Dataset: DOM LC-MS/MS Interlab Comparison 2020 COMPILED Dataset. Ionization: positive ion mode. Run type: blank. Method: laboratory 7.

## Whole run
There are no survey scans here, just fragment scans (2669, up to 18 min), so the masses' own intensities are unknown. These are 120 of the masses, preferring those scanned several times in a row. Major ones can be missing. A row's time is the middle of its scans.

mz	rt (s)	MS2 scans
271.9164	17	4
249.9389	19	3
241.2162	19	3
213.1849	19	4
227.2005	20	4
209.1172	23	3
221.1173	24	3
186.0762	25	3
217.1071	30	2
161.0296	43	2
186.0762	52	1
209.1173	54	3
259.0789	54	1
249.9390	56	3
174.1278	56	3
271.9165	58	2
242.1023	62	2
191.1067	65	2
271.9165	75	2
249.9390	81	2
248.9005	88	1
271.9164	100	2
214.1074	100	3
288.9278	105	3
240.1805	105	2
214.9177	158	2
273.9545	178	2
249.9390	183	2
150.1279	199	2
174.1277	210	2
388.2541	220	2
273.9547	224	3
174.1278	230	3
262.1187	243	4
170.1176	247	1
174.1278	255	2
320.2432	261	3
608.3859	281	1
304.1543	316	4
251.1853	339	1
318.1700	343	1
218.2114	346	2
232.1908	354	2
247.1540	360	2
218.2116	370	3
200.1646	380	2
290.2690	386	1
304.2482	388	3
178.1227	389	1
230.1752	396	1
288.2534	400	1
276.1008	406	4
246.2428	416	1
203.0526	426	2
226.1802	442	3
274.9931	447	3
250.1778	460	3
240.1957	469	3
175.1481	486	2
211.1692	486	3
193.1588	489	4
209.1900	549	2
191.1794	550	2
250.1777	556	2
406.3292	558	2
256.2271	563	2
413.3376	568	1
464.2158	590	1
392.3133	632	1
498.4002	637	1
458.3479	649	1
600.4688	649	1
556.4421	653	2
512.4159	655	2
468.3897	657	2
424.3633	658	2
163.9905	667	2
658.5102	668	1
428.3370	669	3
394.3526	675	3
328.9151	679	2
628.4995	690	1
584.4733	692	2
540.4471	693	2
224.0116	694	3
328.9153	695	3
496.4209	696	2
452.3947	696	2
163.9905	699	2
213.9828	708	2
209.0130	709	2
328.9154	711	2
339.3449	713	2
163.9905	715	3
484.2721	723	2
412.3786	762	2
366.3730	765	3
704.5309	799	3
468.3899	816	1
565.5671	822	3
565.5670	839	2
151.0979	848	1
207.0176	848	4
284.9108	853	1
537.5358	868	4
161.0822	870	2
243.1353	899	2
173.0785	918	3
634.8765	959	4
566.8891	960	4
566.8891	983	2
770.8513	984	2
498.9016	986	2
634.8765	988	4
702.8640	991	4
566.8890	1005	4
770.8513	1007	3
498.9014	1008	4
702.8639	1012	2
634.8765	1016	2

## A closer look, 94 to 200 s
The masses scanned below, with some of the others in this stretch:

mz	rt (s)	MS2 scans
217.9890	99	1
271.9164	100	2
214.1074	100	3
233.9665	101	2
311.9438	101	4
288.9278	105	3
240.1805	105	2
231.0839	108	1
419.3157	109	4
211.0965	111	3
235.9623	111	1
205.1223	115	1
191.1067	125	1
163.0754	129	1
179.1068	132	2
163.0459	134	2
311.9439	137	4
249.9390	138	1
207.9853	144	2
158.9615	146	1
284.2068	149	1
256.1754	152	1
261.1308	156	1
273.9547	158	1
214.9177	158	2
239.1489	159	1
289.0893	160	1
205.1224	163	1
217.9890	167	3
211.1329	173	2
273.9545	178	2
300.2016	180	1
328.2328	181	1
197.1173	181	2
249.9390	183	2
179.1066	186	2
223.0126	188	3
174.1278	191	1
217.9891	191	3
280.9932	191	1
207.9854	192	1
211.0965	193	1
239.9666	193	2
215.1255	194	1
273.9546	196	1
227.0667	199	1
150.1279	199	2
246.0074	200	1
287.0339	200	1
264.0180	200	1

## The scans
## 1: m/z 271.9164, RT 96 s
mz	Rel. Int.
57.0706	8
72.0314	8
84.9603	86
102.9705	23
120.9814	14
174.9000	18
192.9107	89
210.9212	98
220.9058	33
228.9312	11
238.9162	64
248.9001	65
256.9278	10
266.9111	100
Reads as inorganic or metal-containing ion. Confidence 0.80.

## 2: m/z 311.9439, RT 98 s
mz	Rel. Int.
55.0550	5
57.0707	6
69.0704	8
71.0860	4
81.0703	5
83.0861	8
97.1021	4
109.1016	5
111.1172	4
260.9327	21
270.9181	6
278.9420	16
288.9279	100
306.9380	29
Reads as inorganic or metal-containing ion. Confidence 0.80.

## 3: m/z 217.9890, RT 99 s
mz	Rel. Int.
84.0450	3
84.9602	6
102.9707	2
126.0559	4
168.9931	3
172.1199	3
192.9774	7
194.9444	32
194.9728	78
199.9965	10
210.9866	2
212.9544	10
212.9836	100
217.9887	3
Reads as inorganic or metal-containing ion. Confidence 0.80.

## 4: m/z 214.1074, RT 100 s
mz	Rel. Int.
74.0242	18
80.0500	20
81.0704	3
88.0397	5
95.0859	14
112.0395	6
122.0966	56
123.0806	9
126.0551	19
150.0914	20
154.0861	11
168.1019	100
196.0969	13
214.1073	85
Level 2: kainic acid | C10H15NO4 | [M+H]+ | C=C(C)C1CNC(C(=O)O)C1CC(=O)O Stereochemistry is not determined.
Fragment ions: 74.0242 = C2H4NO2+; 80.0500 = C5H6N+; 81.0704 = C6H9+; 88.0397 = C3H6NO2+; 95.0859 = C7H11+; 112.0395 = C5H6NO2+; 122.0966 = C8H12N+ loss of C2H4O4; 123.0806 = C8H11O+ loss of C2H5NO3; 126.0551 = C6H8NO2+ loss of C4H8O2; 150.0914 = C9H12NO+ loss of CH2O2 + H2O; 154.0861 = C8H12NO2+ from *C1C(C(=C)C)CNC1C(=O)O; 168.1019 = C9H14NO2+ loss of CH2O2; 196.0969 = C10H14NO3+ loss of H2O; 214.1073 = precursor

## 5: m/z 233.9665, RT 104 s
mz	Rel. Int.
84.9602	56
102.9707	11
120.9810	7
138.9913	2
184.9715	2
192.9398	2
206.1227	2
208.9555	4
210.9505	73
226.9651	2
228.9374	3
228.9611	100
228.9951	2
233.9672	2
Reads as inorganic or metal-containing ion. Confidence 0.80.

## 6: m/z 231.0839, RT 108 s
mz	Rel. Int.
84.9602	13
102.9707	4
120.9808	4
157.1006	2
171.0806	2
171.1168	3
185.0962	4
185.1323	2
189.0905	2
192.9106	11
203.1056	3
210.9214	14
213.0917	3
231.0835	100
Reads as inorganic or metal-containing ion. This scan alone may not settle the call. Confidence 0.78.

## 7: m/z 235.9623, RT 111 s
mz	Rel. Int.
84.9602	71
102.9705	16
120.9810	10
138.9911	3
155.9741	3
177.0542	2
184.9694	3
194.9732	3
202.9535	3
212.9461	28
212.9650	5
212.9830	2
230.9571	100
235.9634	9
Reads as inorganic or metal-containing ion. Confidence 0.80.

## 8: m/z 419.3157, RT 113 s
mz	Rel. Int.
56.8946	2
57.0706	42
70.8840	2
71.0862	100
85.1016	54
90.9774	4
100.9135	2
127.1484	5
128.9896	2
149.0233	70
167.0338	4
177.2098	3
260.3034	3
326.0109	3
C26H43O4+; most likely C26H42O4 as [M+H]+. No structure assigned. Confidence 0.97. Likely class: Benzene and substituted derivatives.
Fragment ions: 57.0706 = C4H9+; 71.0862 = C5H11+; 85.1016 = C6H13+; 127.1484 = C9H19+; 149.0233 = C8H5O3+

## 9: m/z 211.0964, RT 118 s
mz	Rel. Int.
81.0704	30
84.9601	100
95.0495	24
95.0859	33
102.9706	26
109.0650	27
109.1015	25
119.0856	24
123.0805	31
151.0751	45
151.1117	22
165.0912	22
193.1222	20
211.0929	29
C11H15O4+; most likely C11H14O4 as [M+H]+. No structure assigned. Confidence 0.78.
Fragment ions: 81.0704 = C6H9+; 95.0495 = C6H7O+; 95.0859 = C7H11+; 109.0650 = C7H9O+; 109.1015 = C8H13+; 119.0856 = C9H11+ loss of C2H4O4; 123.0805 = C8H11O+ loss of C3H4O3; 151.0751 = C9H11O2+ loss of C2H4O2; 165.0912 = C10H13O2+ loss of CH2O2

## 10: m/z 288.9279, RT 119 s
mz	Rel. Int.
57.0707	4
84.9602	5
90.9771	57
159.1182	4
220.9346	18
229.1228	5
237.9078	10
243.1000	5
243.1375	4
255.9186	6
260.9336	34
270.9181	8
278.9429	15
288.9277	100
Reads as inorganic or metal-containing ion. Confidence 0.80.

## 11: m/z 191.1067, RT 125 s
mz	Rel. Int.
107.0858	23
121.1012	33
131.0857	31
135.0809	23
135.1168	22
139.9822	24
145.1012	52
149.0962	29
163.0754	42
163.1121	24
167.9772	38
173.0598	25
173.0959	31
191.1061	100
Composition C12H15O2+; not identified further. Confidence 0.99.
Fragment ions: 107.0858 = C8H11+ loss of C4H4O2; 121.1012 = C9H13+ loss of C3H2O2; 131.0857 = C10H11+ loss of C2H4O2; 135.0809 = C9H11O+ loss of C3H4O; 135.1168 = C10H15+ loss of C2O2; 145.1012 = C11H13+ loss of CH2O2; 149.0962 = C10H13O+ loss of C2H2O; 163.0754 = C10H11O2+ loss of C2H4; 163.1121 = C11H15O+ loss of CO; 173.0959 = C12H13O+ loss of H2O; 191.1061 = precursor

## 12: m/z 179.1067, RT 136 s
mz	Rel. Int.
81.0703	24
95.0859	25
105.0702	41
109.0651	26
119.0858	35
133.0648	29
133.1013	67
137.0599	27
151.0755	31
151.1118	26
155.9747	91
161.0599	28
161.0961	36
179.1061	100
Composition C11H15O2+; not identified further. Confidence 1.00.
Fragment ions: 81.0703 = C6H9+ loss of C5H6O2; 95.0859 = C7H11+ loss of C4H4O2; 105.0702 = C8H9+ loss of C3H6O2; 109.0651 = C7H9O+ loss of C4H6O; 119.0858 = C9H11+ loss of C2H4O2; 133.0648 = C9H9O+ loss of C2H6O; 133.1013 = C10H13+ loss of CH2O2; 137.0599 = C8H9O2+ loss of C3H6; 151.0755 = C9H11O2+ loss of C2H4; 151.1118 = C10H15O+ loss of CO; 161.0961 = C11H13O+ loss of H2O; 179.1061 = precursor

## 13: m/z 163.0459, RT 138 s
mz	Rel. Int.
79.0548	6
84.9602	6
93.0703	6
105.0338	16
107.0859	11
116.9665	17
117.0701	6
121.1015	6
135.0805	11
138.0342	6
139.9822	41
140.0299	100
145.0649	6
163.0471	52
Fragments with one fitting formula: 117.0701 C9H9+.

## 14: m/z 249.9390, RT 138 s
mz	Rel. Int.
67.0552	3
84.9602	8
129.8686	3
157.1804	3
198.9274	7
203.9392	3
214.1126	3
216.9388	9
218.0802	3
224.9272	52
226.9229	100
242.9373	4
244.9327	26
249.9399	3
Reads as inorganic or metal-containing ion. Confidence 0.80.

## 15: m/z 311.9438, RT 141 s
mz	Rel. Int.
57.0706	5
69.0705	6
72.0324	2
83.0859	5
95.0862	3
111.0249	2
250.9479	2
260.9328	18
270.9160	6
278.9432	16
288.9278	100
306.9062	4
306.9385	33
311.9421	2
Reads as inorganic or metal-containing ion. Confidence 0.80.

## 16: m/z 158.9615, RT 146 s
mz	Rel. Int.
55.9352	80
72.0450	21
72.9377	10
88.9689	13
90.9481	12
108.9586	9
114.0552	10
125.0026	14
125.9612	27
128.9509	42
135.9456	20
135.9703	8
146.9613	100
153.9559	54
Reads as salt cluster ion. Confidence 0.97.

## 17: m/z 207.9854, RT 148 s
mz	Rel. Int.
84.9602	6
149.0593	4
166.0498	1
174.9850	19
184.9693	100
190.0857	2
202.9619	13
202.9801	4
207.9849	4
Reads as inorganic or metal-containing ion. Confidence 0.80.

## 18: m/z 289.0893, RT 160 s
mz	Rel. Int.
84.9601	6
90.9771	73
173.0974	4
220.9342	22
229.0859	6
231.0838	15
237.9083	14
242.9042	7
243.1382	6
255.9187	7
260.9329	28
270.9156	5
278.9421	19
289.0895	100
Ion formula probably C10H18NaO8+. The call may need more than this one scan.

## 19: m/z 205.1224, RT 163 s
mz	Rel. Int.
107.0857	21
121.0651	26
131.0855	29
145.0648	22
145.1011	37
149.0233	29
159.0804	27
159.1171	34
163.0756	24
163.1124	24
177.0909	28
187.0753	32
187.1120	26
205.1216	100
Composition C13H17O2+; not identified further. Confidence 1.00.
Fragment ions: 107.0857 = C8H11+ loss of C5H6O2; 121.0651 = C8H9O+ loss of C5H8O; 131.0855 = C10H11+ loss of C3H6O2; 145.0648 = C10H9O+ loss of C3H8O; 145.1011 = C11H13+ loss of C2H4O2; 159.0804 = C11H11O+ loss of C2H6O; 159.1171 = C12H15+ loss of CH2O2; 163.0756 = C10H11O2+ loss of C3H6; 163.1124 = C11H15O+ loss of C2H2O; 177.0909 = C11H13O2+ loss of C2H4; 187.1120 = C13H15O+ loss of H2O; 205.1216 = precursor

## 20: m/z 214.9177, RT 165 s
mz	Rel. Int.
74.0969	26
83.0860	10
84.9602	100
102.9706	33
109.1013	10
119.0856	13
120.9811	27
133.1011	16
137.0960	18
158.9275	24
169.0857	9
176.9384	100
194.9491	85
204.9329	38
No confident match or formula.

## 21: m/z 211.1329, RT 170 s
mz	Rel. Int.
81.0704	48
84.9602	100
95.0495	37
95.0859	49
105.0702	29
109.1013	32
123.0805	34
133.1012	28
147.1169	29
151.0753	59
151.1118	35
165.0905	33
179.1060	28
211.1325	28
C12H19O3+; most likely C12H18O3 as [M+H]+. No structure assigned. Confidence 0.75.
Fragment ions: 81.0704 = C6H9+; 95.0495 = C6H7O+; 95.0859 = C7H11+; 105.0702 = C8H9+; 109.1013 = C8H13+; 123.0805 = C8H11O+ loss of C4H8O2; 133.1012 = C10H13+ loss of C2H6O3; 147.1169 = C11H15+ loss of CH2O2 + H2O; 151.0753 = C9H11O2+ loss of C3H8O; 151.1118 = C10H15O+ loss of C2H4O2; 165.0905 = C10H13O2+ loss of C2H6O; 211.1325 = precursor

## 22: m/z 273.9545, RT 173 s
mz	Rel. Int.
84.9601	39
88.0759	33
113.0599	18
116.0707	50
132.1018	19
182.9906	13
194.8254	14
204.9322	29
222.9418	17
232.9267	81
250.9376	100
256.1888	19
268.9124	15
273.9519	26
No confident match or formula.

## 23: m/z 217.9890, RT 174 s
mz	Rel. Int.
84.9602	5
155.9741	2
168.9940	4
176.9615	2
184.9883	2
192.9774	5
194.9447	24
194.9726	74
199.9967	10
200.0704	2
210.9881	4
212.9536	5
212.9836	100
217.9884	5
Reads as inorganic or metal-containing ion. Confidence 0.80.

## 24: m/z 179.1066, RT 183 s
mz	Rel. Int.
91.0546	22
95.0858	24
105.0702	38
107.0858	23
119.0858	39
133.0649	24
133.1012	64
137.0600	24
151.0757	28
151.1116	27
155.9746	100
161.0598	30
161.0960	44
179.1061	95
Composition C11H15O2+; not identified further. Confidence 1.00.
Fragment ions: 91.0546 = C7H7+ loss of C4H8O2; 95.0858 = C7H11+ loss of C4H4O2; 105.0702 = C8H9+ loss of C3H6O2; 107.0858 = C8H11+ loss of C3H4O2; 119.0858 = C9H11+ loss of C2H4O2; 133.0649 = C9H9O+ loss of C2H6O; 133.1012 = C10H13+ loss of CH2O2; 137.0600 = C8H9O2+ loss of C3H6; 151.0757 = C9H11O2+ loss of C2H4; 151.1116 = C10H15O+ loss of CO; 161.0960 = C11H13O+ loss of H2O; 179.1061 = precursor

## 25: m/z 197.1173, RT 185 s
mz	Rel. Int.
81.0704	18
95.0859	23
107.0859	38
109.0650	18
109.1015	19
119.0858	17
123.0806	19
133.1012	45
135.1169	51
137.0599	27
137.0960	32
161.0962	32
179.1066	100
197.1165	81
[M+H]+ of C11H16O3, probably Loliolide, CC1(C)CC(O)CC2(C)OC(=O)C=C12. Confidence 0.82.
Fragment ions: 81.0704 = C6H9+; 95.0859 = C7H11+; 107.0859 = C8H11+ loss of C3H6O3; 109.0650 = C7H9O+ loss of C4H8O2; 109.1015 = C8H13+ loss of C3H4O3; 119.0858 = C9H11+ loss of C2H6O3; 123.0806 = C8H11O+ loss of C3H6O2; 133.1012 = C10H13+ loss of CH2O2 + H2O; 135.1169 = C10H15+ loss of CH2O3; 137.0599 = C8H9O2+ loss of C3H8O; 137.0960 = C9H13O+ loss of C2H4O2; 161.0962 = C11H13O+ loss of 2 H2O; 179.1066 = C11H15O2+ loss of H2O; 197.1165 = precursor
Candidates for C11H16O3 [M+H]+, with the chance of each: Loliolide, CC1(C)CC(O)CC2(C)OC(=O)C=C12: 0.82; other: 0.18

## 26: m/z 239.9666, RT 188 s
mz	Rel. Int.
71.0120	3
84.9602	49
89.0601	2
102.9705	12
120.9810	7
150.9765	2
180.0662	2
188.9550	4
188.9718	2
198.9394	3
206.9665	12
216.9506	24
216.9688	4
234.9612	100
Reads as inorganic or metal-containing ion. Confidence 0.80.

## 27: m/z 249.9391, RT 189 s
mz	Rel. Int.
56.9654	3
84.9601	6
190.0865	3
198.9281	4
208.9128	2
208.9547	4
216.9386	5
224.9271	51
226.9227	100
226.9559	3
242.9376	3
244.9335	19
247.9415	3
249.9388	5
Reads as inorganic or metal-containing ion. Confidence 0.80.

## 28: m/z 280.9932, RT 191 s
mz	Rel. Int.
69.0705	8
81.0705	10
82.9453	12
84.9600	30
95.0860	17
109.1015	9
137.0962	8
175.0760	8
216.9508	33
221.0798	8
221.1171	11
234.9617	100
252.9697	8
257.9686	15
Fragments with one fitting formula: 69.0705 C5H9+.

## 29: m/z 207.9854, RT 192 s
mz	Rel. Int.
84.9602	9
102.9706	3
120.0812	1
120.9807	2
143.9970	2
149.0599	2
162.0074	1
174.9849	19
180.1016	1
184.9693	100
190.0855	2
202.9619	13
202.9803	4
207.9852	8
Reads as inorganic or metal-containing ion. Confidence 0.80.

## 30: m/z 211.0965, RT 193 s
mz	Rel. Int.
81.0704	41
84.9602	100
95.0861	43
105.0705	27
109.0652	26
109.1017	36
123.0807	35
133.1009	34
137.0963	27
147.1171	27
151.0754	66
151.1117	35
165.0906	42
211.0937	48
C11H15O4+; most likely C11H14O4 as [M+H]+. No structure assigned. Confidence 0.78.
Fragment ions: 81.0704 = C6H9+; 95.0861 = C7H11+; 105.0705 = C8H9+; 109.0652 = C7H9O+; 109.1017 = C8H13+; 123.0807 = C8H11O+ loss of C3H4O3; 133.1009 = C10H13+ loss of CH2O4; 137.0963 = C9H13O+ loss of C2H2O3; 151.0754 = C9H11O2+ loss of C2H4O2; 165.0906 = C10H13O2+ loss of CH2O2

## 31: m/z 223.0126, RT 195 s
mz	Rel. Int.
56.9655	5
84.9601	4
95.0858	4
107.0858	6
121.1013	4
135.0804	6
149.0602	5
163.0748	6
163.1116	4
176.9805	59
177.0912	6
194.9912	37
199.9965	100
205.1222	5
Unknown.

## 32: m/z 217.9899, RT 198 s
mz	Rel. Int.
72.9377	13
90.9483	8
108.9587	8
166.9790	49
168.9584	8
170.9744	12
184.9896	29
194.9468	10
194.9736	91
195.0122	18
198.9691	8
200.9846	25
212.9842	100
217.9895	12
Reads as inorganic or metal-containing ion. Confidence 0.80.

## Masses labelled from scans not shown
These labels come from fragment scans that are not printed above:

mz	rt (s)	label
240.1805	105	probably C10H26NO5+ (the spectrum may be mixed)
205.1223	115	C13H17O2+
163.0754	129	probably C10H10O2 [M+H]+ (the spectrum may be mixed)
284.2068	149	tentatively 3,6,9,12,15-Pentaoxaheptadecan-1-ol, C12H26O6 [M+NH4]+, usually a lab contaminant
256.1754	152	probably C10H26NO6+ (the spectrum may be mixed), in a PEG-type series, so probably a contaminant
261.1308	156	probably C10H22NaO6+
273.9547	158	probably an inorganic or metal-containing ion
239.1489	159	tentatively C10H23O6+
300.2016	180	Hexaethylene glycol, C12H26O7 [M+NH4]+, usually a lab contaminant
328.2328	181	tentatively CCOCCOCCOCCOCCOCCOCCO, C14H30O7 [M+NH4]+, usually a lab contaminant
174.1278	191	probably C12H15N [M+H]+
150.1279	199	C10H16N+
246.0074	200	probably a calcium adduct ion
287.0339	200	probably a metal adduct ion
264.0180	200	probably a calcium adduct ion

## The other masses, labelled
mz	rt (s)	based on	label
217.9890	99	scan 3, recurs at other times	probably an inorganic or metal-containing ion (perhaps background, or a peak's tail)
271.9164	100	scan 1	probably an inorganic or metal-containing ion
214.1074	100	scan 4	putatively kainic acid, C10H15NO4 [M+H]+
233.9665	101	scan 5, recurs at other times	probably an inorganic or metal-containing ion (perhaps background, or a peak's tail)
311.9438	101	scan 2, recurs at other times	probably an inorganic or metal-containing ion (perhaps background, or a peak's tail)
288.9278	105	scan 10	probably an inorganic or metal-containing ion
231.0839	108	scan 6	probably an inorganic or metal-containing ion
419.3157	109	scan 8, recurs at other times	probably C26H42O4 [M+H]+ (perhaps background, or a peak's tail)
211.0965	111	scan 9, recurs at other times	probably C11H14O4 [M+H]+ (perhaps background, or a peak's tail)
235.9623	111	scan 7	probably an inorganic or metal-containing ion
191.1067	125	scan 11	C12H15O2+
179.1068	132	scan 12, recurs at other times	C11H15O2+ (perhaps background, or a peak's tail)
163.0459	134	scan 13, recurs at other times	no label (perhaps background, or a peak's tail)
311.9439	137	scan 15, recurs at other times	probably an inorganic or metal-containing ion (perhaps background, or a peak's tail)
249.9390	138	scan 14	probably an inorganic or metal-containing ion
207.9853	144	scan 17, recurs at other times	probably an inorganic or metal-containing ion (perhaps background, or a peak's tail)
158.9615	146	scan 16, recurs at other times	probably a salt cluster ion (perhaps background, or a peak's tail)
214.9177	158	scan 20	no label
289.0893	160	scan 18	tentatively C10H18NaO8+
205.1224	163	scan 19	C13H17O2+
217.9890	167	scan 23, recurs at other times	probably an inorganic or metal-containing ion (perhaps background, or a peak's tail)
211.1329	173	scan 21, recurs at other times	probably C12H18O3 [M+H]+ (perhaps background, or a peak's tail)
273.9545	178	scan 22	no label
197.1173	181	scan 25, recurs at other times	likely Loliolide, C11H16O3 [M+H]+ (perhaps background, or a peak's tail)
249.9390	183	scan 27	probably an inorganic or metal-containing ion
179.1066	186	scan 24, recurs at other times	C11H15O2+ (perhaps background, or a peak's tail)
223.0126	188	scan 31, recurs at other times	no label (perhaps background, or a peak's tail)
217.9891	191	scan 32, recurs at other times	probably an inorganic or metal-containing ion (perhaps background, or a peak's tail)
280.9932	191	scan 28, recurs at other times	no label (perhaps background, or a peak's tail)
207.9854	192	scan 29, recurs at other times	probably an inorganic or metal-containing ion (perhaps background, or a peak's tail)
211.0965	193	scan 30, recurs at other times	probably C11H14O4 [M+H]+ (perhaps background, or a peak's tail)
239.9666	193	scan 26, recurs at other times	probably an inorganic or metal-containing ion (perhaps background, or a peak's tail)
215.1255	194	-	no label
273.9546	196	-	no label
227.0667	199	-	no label